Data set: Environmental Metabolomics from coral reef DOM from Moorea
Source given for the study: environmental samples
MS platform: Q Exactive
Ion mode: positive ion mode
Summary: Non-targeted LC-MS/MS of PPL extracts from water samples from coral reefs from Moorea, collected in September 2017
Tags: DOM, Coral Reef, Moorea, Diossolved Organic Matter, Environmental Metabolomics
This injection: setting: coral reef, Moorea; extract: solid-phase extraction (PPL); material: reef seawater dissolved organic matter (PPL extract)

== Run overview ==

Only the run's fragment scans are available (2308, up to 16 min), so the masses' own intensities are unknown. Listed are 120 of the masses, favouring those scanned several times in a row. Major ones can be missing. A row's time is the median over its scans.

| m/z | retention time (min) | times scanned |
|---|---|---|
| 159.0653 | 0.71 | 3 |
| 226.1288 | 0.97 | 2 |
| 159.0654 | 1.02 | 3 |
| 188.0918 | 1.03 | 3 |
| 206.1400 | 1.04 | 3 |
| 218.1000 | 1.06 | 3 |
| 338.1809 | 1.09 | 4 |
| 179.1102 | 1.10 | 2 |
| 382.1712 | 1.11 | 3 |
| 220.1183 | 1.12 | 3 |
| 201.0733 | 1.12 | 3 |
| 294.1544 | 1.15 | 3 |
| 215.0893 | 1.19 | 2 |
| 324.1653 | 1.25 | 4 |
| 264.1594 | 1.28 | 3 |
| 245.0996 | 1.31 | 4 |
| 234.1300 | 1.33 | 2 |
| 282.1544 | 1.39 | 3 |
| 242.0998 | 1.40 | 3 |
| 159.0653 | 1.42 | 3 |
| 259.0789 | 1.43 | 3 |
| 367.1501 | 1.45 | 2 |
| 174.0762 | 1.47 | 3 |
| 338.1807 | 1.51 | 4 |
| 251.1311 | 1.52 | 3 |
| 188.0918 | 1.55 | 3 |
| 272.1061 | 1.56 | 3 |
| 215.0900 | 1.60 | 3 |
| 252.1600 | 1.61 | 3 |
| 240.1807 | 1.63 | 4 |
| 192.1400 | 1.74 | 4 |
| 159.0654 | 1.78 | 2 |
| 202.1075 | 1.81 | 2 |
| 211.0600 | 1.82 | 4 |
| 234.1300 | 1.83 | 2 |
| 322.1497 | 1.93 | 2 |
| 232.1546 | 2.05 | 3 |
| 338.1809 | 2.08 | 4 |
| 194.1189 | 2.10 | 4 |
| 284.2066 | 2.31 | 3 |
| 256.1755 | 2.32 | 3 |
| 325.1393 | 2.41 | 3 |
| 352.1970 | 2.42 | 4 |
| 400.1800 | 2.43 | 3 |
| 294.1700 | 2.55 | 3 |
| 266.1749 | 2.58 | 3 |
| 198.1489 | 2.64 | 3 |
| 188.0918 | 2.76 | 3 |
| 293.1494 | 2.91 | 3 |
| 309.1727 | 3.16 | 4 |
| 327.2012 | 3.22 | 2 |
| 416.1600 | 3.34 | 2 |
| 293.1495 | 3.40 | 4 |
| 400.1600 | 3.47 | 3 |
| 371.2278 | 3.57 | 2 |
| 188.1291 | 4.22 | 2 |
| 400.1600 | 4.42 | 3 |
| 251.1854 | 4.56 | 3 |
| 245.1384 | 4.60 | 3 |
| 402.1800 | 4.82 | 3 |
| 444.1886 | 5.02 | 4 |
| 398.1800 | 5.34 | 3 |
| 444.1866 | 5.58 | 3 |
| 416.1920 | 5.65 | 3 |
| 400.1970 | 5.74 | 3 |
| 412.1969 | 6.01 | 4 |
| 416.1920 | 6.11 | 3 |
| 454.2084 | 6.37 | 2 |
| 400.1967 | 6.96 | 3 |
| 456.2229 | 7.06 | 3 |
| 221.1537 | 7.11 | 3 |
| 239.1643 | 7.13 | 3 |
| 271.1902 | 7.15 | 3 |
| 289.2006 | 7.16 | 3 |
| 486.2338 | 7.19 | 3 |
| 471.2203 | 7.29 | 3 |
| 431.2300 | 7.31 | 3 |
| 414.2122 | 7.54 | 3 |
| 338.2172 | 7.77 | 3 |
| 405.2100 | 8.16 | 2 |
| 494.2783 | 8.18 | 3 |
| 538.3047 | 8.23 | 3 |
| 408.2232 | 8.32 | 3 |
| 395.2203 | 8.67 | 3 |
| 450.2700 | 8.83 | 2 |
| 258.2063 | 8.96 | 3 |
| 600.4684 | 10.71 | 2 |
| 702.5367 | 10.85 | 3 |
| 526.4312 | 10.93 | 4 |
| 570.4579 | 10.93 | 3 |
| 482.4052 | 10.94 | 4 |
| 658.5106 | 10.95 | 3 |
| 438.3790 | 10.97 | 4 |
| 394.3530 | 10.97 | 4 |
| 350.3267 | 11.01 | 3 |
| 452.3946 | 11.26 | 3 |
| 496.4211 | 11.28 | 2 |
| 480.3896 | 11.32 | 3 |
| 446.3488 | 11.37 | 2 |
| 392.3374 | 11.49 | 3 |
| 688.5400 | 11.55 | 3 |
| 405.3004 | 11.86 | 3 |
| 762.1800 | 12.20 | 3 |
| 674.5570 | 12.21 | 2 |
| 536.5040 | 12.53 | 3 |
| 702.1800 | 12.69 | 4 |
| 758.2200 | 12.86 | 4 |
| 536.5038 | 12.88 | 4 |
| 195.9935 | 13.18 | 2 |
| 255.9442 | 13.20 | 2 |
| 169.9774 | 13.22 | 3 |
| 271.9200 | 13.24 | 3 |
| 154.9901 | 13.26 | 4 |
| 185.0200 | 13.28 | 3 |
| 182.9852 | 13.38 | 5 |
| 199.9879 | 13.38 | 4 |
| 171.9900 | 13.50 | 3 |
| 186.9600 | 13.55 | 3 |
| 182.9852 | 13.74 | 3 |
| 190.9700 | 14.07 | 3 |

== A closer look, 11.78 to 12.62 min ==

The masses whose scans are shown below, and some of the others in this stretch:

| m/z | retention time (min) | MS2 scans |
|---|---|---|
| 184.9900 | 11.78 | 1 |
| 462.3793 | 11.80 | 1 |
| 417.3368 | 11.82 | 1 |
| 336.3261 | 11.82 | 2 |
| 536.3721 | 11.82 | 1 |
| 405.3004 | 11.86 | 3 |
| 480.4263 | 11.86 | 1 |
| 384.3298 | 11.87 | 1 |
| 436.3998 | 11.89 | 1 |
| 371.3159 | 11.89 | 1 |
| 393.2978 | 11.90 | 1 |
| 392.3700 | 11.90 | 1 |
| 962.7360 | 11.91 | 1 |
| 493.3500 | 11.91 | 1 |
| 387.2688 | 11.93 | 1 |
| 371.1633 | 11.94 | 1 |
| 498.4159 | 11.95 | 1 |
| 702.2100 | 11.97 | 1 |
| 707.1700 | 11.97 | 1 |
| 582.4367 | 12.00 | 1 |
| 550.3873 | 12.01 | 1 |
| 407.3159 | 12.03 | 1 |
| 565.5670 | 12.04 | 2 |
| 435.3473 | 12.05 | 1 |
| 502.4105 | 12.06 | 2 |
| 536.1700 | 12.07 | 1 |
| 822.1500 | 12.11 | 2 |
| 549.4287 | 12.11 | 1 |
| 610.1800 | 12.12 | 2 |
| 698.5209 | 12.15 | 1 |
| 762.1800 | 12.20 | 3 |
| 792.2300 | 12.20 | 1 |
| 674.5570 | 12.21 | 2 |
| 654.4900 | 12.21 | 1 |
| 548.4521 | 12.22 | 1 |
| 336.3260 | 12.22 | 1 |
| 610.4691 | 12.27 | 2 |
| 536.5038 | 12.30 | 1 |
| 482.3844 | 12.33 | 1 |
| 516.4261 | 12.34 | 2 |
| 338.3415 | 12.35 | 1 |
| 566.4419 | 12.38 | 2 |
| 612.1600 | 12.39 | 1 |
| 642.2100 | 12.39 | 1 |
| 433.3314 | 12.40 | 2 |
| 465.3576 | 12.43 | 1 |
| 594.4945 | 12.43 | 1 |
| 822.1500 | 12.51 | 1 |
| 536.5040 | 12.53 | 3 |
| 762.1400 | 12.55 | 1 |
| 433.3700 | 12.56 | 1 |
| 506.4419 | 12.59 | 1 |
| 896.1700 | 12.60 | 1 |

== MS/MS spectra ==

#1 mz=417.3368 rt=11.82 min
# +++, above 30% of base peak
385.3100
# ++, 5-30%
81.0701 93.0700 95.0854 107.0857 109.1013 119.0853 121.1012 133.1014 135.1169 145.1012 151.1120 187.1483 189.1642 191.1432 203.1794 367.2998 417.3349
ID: Composition C27H45O3+; not identified further. (p = 1.00).
Peaks:
m/z 417.3349 C27H45O3+ (precursor)
m/z 385.3100 C26H41O2+
m/z 367.2998 C26H39O+
m/z 203.1794 C15H23+
m/z 191.1432 C13H19O+
m/z 189.1642 C14H21+
m/z 187.1483 C14H19+
m/z 151.1120 C10H15O+
m/z 145.1012 C11H13+
m/z 135.1169 C10H15+
m/z 133.1014 C10H13+
m/z 121.1012 C9H13+
m/z 119.0853 C9H11+
m/z 109.1013 C8H13+
m/z 107.0857 C8H11+
m/z 95.0854 C7H11+
m/z 93.0700 C7H9+
m/z 81.0701 C6H9+

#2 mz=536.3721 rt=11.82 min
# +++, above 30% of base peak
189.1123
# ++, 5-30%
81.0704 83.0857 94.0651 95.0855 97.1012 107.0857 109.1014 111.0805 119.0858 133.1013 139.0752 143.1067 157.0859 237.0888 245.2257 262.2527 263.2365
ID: Tentative formulas, best first: C27H55NO7P+ 0.53; C34H50NO4+ 0.11. Top candidate: [M+H]+ of C27H54NO7P. Under C27H55NO7P+: fragment formulas: 263.2365 C18H31O+, 262.2527 C18H32N+, 245.2257 C18H29+, 237.0888 C9H18O5P+, 189.1123 C9H17O4+, 157.0859 C8H13O3+, 143.1067 C8H15O2+, 139.0752 C8H11O2+, 133.1013 C10H13+, 119.0858 C9H11+, 111.0805 C7H11O+, 109.1014 C8H13+, 107.0857 C8H11+, 97.1012 C7H13+, 95.0855 C7H11+, 94.0651 C6H8N+, 83.0857 C6H11+, 81.0704 C6H9+. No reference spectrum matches.

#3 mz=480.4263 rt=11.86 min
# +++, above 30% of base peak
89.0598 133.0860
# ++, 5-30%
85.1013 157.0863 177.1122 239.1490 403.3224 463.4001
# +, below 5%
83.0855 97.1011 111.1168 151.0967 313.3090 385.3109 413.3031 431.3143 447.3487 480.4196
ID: Tentatively 2-[2-[2-[2-(2-hexadecoxyethoxy)ethoxy]ethoxy]ethoxy]ethanol, CCCCCCCCCCCCCCCCOCCOCCOCCOCCOCCO or a related isomer (C26H54O6, [M+NH4]+). (p = 0.69). Class: Organooxygen compounds.
Peaks:
m/z 463.4001 C26H55O6+
m/z 239.1490 C10H23O6+
m/z 157.0863 C8H13O3+
m/z 151.0967 C6H15O4+
m/z 85.1013 C6H13+

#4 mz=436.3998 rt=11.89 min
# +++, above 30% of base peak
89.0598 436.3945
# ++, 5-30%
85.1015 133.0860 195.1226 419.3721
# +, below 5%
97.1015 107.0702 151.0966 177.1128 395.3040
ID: Precursor loses NH3 to 419.3721. Fragments with one fitting formula: 151.0966 C6H15O4+, 133.0860 C6H13O3+, 107.0702 C4H11O3+, 89.0598 C4H9O2+, 85.1015 C6H13+. Formula: undetermined. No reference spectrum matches.

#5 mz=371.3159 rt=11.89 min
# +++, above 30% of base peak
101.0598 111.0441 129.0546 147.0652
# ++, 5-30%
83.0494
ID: Likely Di(2-ethylhexyl) adipate, CCCCC(CC)COC(=O)CCCCC(=O)OCC(CC)CCCC (C22H42O4, [M+H]+). (p = 0.71). Class: Fatty Acyls.
Candidates for C22H42O4 [M+H]+, with the chance of each:
Di(2-ethylhexyl) adipate, CCCCC(CC)COC(=O)CCCCC(=O)OCC(CC)CCCC: 71%
bis(2,2,4-trimethylpentyl) hexanedioate, CC(C)CC(C)(C)COC(=O)CCCCC(=O)OCC(C)(C)CC(C)C: 5%
Dioctyl adipate, CCCCCCCCOC(=O)CCCCC(=O)OCCCCCCCC: 4%
not listed: 20%
Peaks:
m/z 147.0652 C6H11O4+
m/z 129.0546 C6H9O3+
m/z 111.0441 C6H7O2+
m/z 101.0598 C5H9O2+
m/z 83.0494 C5H7O+

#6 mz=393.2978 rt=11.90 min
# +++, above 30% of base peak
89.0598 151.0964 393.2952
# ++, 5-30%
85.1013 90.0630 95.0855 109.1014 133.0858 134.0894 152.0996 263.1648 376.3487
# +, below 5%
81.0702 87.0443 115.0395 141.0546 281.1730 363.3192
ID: Elutes with scan 5, and the two masses fit one molecule, C22H42O4, as [M+H]+ there and [M+Na]+ here. Going by this scan only: Fragments with one fitting formula: 141.0546 C7H9O3+, 133.0858 C6H13O3+, 109.1014 C8H13+, 95.0855 C7H11+, 89.0598 C4H9O2+, 87.0443 C4H7O2+, 85.1013 C6H13+. Formula: undetermined. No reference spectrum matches.

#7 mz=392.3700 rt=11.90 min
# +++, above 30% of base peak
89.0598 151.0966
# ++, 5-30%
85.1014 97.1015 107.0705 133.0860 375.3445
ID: Precursor loses NH3 to 375.3445. Fragments with one fitting formula: 151.0966 C6H15O4+, 133.0860 C6H13O3+, 107.0705 C4H11O3+, 97.1015 C7H13+, 89.0598 C4H9O2+, 85.1014 C6H13+. Formula: undetermined. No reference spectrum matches.

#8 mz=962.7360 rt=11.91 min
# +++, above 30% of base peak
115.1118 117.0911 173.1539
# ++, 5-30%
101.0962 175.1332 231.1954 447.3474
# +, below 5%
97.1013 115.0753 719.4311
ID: Ion formula probably C49H104NO16+. (p = 0.50).
Candidates for C49H100O16 [M+NH4]+, with the chance of each:
CCCCOCC(C)OCC(C)OCC(C)OCC(C)OCC(C)OCC(C)OCC(C)OCC(C)OCC(C)OCC(C)OCC(C)OCC(C)OCC(C)OCC(C)OCC(C)O (in silico): 13%
not listed: 87%
Peaks:
m/z 447.3474 C28H47O4+
m/z 231.1954 C13H27O3+
m/z 175.1332 C9H19O3+
m/z 173.1539 C10H21O2+
m/z 117.0911 C6H13O2+
m/z 115.1118 C7H15O+
m/z 115.0753 C6H11O2+
m/z 101.0962 C6H13O+

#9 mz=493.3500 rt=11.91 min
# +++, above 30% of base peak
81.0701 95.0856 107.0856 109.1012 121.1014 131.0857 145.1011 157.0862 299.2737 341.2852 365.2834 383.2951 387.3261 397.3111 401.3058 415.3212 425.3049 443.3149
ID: Fragments with one fitting formula: 157.0862 C8H13O3+, 145.1011 C11H13+, 131.0857 C10H11+, 121.1014 C9H13+, 109.1012 C8H13+, 107.0856 C8H11+, 95.0856 C7H11+, 81.0701 C6H9+. Formula: undetermined. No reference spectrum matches.

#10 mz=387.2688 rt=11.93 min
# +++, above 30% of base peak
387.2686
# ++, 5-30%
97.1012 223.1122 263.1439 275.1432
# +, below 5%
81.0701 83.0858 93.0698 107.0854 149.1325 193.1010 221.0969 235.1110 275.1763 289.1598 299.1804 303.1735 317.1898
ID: The ion is best explained as C28H35O+.
Peaks:
m/z 387.2686 C28H35O+ (precursor)
m/z 317.1898 C23H25O+
m/z 303.1735 C22H23O+
m/z 299.1804 C23H23+
m/z 289.1598 C21H21O+
m/z 275.1432 C20H19O+
m/z 263.1439 C19H19O+
m/z 235.1110 C17H15O+
m/z 223.1122 C16H15O+
m/z 221.0969 C16H13O+
m/z 193.1010 C15H13+
m/z 149.1325 C11H17+
m/z 107.0854 C8H11+
m/z 97.1012 C7H13+
m/z 93.0698 C7H9+
m/z 83.0858 C6H11+
m/z 81.0701 C6H9+

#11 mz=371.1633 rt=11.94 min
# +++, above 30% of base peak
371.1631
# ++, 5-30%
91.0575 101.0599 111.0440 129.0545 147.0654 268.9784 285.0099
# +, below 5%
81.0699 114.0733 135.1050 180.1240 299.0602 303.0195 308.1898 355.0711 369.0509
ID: Likely siloxane background ion. (p = 0.95)

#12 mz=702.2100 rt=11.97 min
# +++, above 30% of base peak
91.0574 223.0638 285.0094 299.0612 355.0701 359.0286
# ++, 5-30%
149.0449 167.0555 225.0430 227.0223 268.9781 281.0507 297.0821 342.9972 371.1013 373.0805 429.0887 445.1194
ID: Likely siloxane background ion. (p = 0.95)

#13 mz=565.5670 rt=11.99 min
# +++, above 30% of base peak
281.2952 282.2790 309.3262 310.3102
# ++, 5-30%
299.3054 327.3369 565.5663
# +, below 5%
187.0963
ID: [M+H]+ of C36H72N2O2; probably N-[2-(hexadecanoylamino)ethyl]octadecanamide, CCCCCCCCCCCCCCCCCC(=O)NCCNC(=O)CCCCCCCCCCCCCCC or a near isomer. (p = 0.73). Class: Fatty Acyls.
Peaks:
m/z 565.5663 C36H73N2O2+ (precursor)
m/z 327.3369 C20H43N2O+
m/z 310.3102 C20H40NO+
m/z 309.3262 C20H41N2+
m/z 299.3054 C18H39N2O+
m/z 282.2790 C18H36NO+
m/z 281.2952 C18H37N2+

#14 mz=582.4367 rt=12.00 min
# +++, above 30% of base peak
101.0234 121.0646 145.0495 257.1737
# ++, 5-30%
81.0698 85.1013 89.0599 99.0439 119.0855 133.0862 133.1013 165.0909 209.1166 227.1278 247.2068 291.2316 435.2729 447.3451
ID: Fragments with one fitting formula: 133.1013 C10H13+, 133.0862 C6H13O3+, 121.0646 C8H9O+, 119.0855 C9H11+, 101.0234 C4H5O3+, 99.0439 C5H7O2+, 89.0599 C4H9O2+, 85.1013 C6H13+, 81.0698 C6H9+. Formula: undetermined. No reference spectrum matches.

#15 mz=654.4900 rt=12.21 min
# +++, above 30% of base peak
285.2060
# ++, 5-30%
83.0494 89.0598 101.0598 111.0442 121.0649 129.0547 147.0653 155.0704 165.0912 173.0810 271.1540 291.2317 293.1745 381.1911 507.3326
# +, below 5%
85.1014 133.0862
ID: C37H68NO8+; most likely C37H64O8 as [M+NH4]+. No structure assigned. (p = 0.98).
Peaks:
m/z 293.1745 C17H25O4+
m/z 291.2317 C19H31O2+
m/z 285.2060 C16H29O4+
m/z 271.1540 C14H23O5+
m/z 173.0810 C8H13O4+
m/z 165.0912 C10H13O2+
m/z 155.0704 C8H11O3+
m/z 147.0653 C6H11O4+
m/z 129.0547 C6H9O3+
m/z 121.0649 C8H9O+
m/z 111.0442 C6H7O2+
m/z 101.0598 C5H9O2+
m/z 83.0494 C5H7O+

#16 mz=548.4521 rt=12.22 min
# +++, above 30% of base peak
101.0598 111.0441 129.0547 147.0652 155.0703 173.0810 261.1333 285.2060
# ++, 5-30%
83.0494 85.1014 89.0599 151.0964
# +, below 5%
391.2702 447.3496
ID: C30H62NO7+; most likely C30H58O7 as [M+NH4]+. No structure assigned. (p = 0.99). Class: Fatty Acyls.
Peaks:
m/z 285.2060 C16H29O4+
m/z 261.1333 C12H21O6+
m/z 173.0810 C8H13O4+
m/z 155.0703 C8H11O3+
m/z 151.0964 C6H15O4+
m/z 147.0652 C6H11O4+
m/z 129.0547 C6H9O3+
m/z 111.0441 C6H7O2+
m/z 101.0598 C5H9O2+
m/z 85.1014 C6H13+
m/z 83.0494 C5H7O+

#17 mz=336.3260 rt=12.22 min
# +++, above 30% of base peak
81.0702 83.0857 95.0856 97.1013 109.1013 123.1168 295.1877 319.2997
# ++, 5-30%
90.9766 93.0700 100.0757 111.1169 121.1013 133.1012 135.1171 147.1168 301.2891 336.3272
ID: C22H42NO+; most likely C22H41NO as [M+H]+. No structure assigned. (p = 0.94).
Peaks:
m/z 336.3272 C22H42NO+ (precursor)
m/z 319.2997 C22H39O+
m/z 301.2891 C22H37+
m/z 147.1168 C11H15+
m/z 135.1171 C10H15+
m/z 133.1012 C10H13+
m/z 123.1168 C9H15+
m/z 121.1013 C9H13+
m/z 111.1169 C8H15+
m/z 109.1013 C8H13+
m/z 100.0757 C5H10NO+
m/z 97.1013 C7H13+
m/z 95.0856 C7H11+
m/z 93.0700 C7H9+
m/z 83.0857 C6H11+
m/z 81.0702 C6H9+

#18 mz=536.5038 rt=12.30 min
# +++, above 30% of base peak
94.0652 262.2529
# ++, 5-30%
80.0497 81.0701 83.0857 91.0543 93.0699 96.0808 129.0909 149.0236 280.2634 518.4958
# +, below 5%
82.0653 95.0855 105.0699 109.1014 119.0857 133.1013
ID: C34H66NO3+; most likely C34H65NO3 as [M+H]+. No structure assigned. (p = 0.99).
Peaks:
m/z 280.2634 C18H34NO+
m/z 262.2529 C18H32N+
m/z 133.1013 C10H13+
m/z 129.0909 C7H13O2+
m/z 119.0857 C9H11+
m/z 105.0699 C8H9+
m/z 96.0808 C6H10N+
m/z 95.0855 C7H11+
m/z 94.0652 C6H8N+
m/z 93.0699 C7H9+
m/z 91.0543 C7H7+
m/z 83.0857 C6H11+
m/z 82.0653 C5H8N+
m/z 81.0701 C6H9+
m/z 80.0497 C5H6N+

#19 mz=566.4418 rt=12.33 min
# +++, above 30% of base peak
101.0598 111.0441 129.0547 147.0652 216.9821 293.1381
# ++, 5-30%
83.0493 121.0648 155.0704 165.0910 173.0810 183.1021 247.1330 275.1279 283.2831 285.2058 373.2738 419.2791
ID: C33H60NO6+; most likely C33H56O6 as [M+NH4]+. No structure assigned. (p = 0.97).
Peaks:
m/z 293.1381 C16H21O5+
m/z 285.2058 C16H29O4+
m/z 275.1279 C16H19O4+
m/z 247.1330 C15H19O3+
m/z 183.1021 C10H15O3+
m/z 173.0810 C8H13O4+
m/z 165.0910 C10H13O2+
m/z 155.0704 C8H11O3+
m/z 147.0652 C6H11O4+
m/z 129.0547 C6H9O3+
m/z 121.0648 C8H9O+
m/z 111.0441 C6H7O2+
m/z 101.0598 C5H9O2+
m/z 83.0493 C5H7O+

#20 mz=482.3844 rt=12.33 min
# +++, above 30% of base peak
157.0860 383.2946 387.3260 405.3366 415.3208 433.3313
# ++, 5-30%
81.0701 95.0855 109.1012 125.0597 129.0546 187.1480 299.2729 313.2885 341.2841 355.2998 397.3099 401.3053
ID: C28H52NO5+; most likely C28H48O5 as [M+NH4]+. No structure assigned. (p = 0.97).
Peaks:
m/z 433.3313 C27H45O4+
m/z 415.3208 C27H43O3+
m/z 405.3366 C26H45O3+
m/z 401.3053 C26H41O3+
m/z 397.3099 C27H41O2+
m/z 387.3260 C26H43O2+
m/z 383.2946 C26H39O2+
m/z 355.2998 C25H39O+
m/z 187.1480 C14H19+
m/z 157.0860 C8H13O3+
m/z 129.0546 C6H9O3+
m/z 125.0597 C7H9O2+
m/z 109.1012 C8H13+
m/z 95.0855 C7H11+
m/z 81.0701 C6H9+

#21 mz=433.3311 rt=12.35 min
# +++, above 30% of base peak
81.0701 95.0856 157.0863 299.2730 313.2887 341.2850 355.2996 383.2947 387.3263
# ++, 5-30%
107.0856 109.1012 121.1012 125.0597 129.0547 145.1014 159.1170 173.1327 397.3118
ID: Composition C27H45O4+; not identified further. (p = 0.99).
Peaks:
m/z 397.3118 C27H41O2+
m/z 387.3263 C26H43O2+
m/z 383.2947 C26H39O2+
m/z 355.2996 C25H39O+
m/z 341.2850 C24H37O+
m/z 313.2887 C23H37+
m/z 299.2730 C22H35+
m/z 173.1327 C13H17+
m/z 159.1170 C12H15+
m/z 157.0863 C8H13O3+
m/z 145.1014 C11H13+
m/z 129.0547 C6H9O3+
m/z 125.0597 C7H9O2+
m/z 121.1012 C9H13+
m/z 109.1012 C8H13+
m/z 107.0856 C8H11+
m/z 95.0856 C7H11+
m/z 81.0701 C6H9+

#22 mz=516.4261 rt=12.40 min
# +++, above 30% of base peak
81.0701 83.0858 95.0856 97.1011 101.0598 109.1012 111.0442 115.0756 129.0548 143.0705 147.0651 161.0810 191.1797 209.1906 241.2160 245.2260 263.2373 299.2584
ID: Composition C29H58NO6+; not identified further. (p = 0.98). Class: Fatty Acyls.
Peaks:
m/z 299.2584 C18H35O3+
m/z 263.2373 C18H31O+
m/z 245.2260 C18H29+
m/z 241.2160 C15H29O2+
m/z 209.1906 C14H25O+
m/z 191.1797 C14H23+
m/z 161.0810 C7H13O4+
m/z 147.0651 C6H11O4+
m/z 143.0705 C7H11O3+
m/z 129.0548 C6H9O3+
m/z 115.0756 C6H11O2+
m/z 111.0442 C6H7O2+
m/z 109.1012 C8H13+
m/z 101.0598 C5H9O2+
m/z 97.1011 C7H13+
m/z 95.0856 C7H11+
m/z 83.0858 C6H11+
m/z 81.0701 C6H9+

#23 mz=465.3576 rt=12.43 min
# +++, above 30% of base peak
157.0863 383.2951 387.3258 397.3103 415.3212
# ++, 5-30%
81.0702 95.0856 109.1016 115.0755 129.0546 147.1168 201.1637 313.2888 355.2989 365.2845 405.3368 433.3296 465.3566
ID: C28H49O5+; most likely C28H48O5 as [M+H]+. No structure assigned. (p = 0.85).
Peaks:
m/z 465.3566 C28H49O5+ (precursor)
m/z 433.3296 C27H45O4+
m/z 415.3212 C27H43O3+
m/z 405.3368 C26H45O3+
m/z 397.3103 C27H41O2+
m/z 387.3258 C26H43O2+
m/z 383.2951 C26H39O2+
m/z 365.2845 C26H37O+
m/z 355.2989 C25H39O+
m/z 313.2888 C23H37+
m/z 201.1637 C15H21+
m/z 157.0863 C8H13O3+
m/z 147.1168 C11H15+
m/z 129.0546 C6H9O3+
m/z 115.0755 C6H11O2+
m/z 109.1016 C8H13+
m/z 95.0856 C7H11+
m/z 81.0702 C6H9+

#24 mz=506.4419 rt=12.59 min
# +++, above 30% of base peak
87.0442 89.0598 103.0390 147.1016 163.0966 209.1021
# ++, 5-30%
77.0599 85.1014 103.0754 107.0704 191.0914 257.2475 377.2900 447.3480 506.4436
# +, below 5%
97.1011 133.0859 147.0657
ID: C28H60NO6+; most likely C28H56O6 as [M+NH4]+. No structure assigned. (p = 0.98). Class: Carboxylic acids and derivatives.
Peaks:
m/z 506.4436 C28H60NO6+ (precursor)
m/z 377.2900 C20H41O6+
m/z 257.2475 C16H33O2+
m/z 209.1021 C8H17O6+
m/z 191.0914 C8H15O5+
m/z 163.0966 C7H15O4+
m/z 147.1016 C7H15O3+
m/z 107.0704 C4H11O3+
m/z 103.0754 C5H11O2+
m/z 103.0390 C4H7O3+
m/z 87.0442 C4H7O2+
m/z 85.1014 C6H13+
m/z 77.0599 C3H9O2+

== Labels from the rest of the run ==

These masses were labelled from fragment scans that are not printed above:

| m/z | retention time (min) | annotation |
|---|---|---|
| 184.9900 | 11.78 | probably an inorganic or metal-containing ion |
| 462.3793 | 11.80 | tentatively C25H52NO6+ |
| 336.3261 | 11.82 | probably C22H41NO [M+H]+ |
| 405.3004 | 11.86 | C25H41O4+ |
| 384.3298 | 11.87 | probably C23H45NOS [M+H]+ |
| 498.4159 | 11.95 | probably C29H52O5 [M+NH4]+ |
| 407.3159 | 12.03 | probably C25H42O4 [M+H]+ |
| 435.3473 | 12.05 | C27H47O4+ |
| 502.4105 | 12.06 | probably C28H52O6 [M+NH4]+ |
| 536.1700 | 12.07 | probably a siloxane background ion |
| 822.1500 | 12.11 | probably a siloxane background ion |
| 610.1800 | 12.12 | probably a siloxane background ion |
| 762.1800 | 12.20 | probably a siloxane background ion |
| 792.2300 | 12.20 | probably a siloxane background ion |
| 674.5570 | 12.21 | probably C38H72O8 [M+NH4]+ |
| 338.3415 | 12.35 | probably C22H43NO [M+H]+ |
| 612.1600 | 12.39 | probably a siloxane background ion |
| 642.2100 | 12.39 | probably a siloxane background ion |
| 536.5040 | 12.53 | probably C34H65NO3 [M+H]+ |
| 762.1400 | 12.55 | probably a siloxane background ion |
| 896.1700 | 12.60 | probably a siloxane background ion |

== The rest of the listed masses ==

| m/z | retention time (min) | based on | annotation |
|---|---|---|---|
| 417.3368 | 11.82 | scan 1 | C27H45O3+ |
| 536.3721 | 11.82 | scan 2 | unknown |
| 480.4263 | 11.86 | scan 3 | tentatively 2-[2-[2-[2-(2-hexadecoxyethoxy)ethoxy]ethoxy]ethoxy]ethanol or an isomer, C26H54O6 [M+NH4]+, usually a lab contaminant |
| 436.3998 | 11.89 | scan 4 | unknown |
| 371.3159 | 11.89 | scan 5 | likely Di(2-ethylhexyl) adipate, C22H42O4 [M+H]+, usually a lab contaminant |
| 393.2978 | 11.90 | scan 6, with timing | probably [M+Na]+ of the molecule that gives 371.3159 (likely Di(2-ethylhexyl) adipate), usually a lab contaminant |
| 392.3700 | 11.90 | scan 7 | unknown |
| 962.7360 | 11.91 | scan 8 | tentatively C49H104NO16+ |
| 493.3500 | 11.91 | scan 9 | unknown |
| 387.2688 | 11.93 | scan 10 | C28H35O+ |
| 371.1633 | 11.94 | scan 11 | probably a siloxane background ion |
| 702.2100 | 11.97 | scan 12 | probably a siloxane background ion |
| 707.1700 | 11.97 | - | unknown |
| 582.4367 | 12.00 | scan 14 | unknown |
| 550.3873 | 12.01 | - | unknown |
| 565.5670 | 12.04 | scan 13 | likely N-[2-(hexadecanoylamino)ethyl]octadecanamide or an isomer, C36H72N2O2 [M+H]+, usually a lab contaminant |
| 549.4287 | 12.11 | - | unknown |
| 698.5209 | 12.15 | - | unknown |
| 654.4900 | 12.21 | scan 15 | probably C37H64O8 [M+NH4]+ |
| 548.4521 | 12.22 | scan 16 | probably C30H58O7 [M+NH4]+ |
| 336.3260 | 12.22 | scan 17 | probably C22H41NO [M+H]+ |
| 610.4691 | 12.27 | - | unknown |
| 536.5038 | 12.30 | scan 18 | probably C34H65NO3 [M+H]+ |
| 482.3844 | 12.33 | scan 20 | probably C28H48O5 [M+NH4]+ |
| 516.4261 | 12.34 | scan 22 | C29H58NO6+ |
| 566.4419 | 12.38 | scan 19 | probably C33H56O6 [M+NH4]+ |
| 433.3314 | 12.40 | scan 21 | C27H45O4+ |
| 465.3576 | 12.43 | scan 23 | probably C28H48O5 [M+H]+ |
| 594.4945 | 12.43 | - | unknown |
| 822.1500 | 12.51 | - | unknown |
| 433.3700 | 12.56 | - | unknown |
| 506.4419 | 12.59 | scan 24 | probably C28H56O6 [M+NH4]+ |

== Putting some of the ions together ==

- At 11.89 min, 2 masses probably come from one molecule, likely Di(2-ethylhexyl) adipate (C22H42O4), usually a lab contaminant: 371.3159 [M+H]+ and 393.2978 [M+Na]+.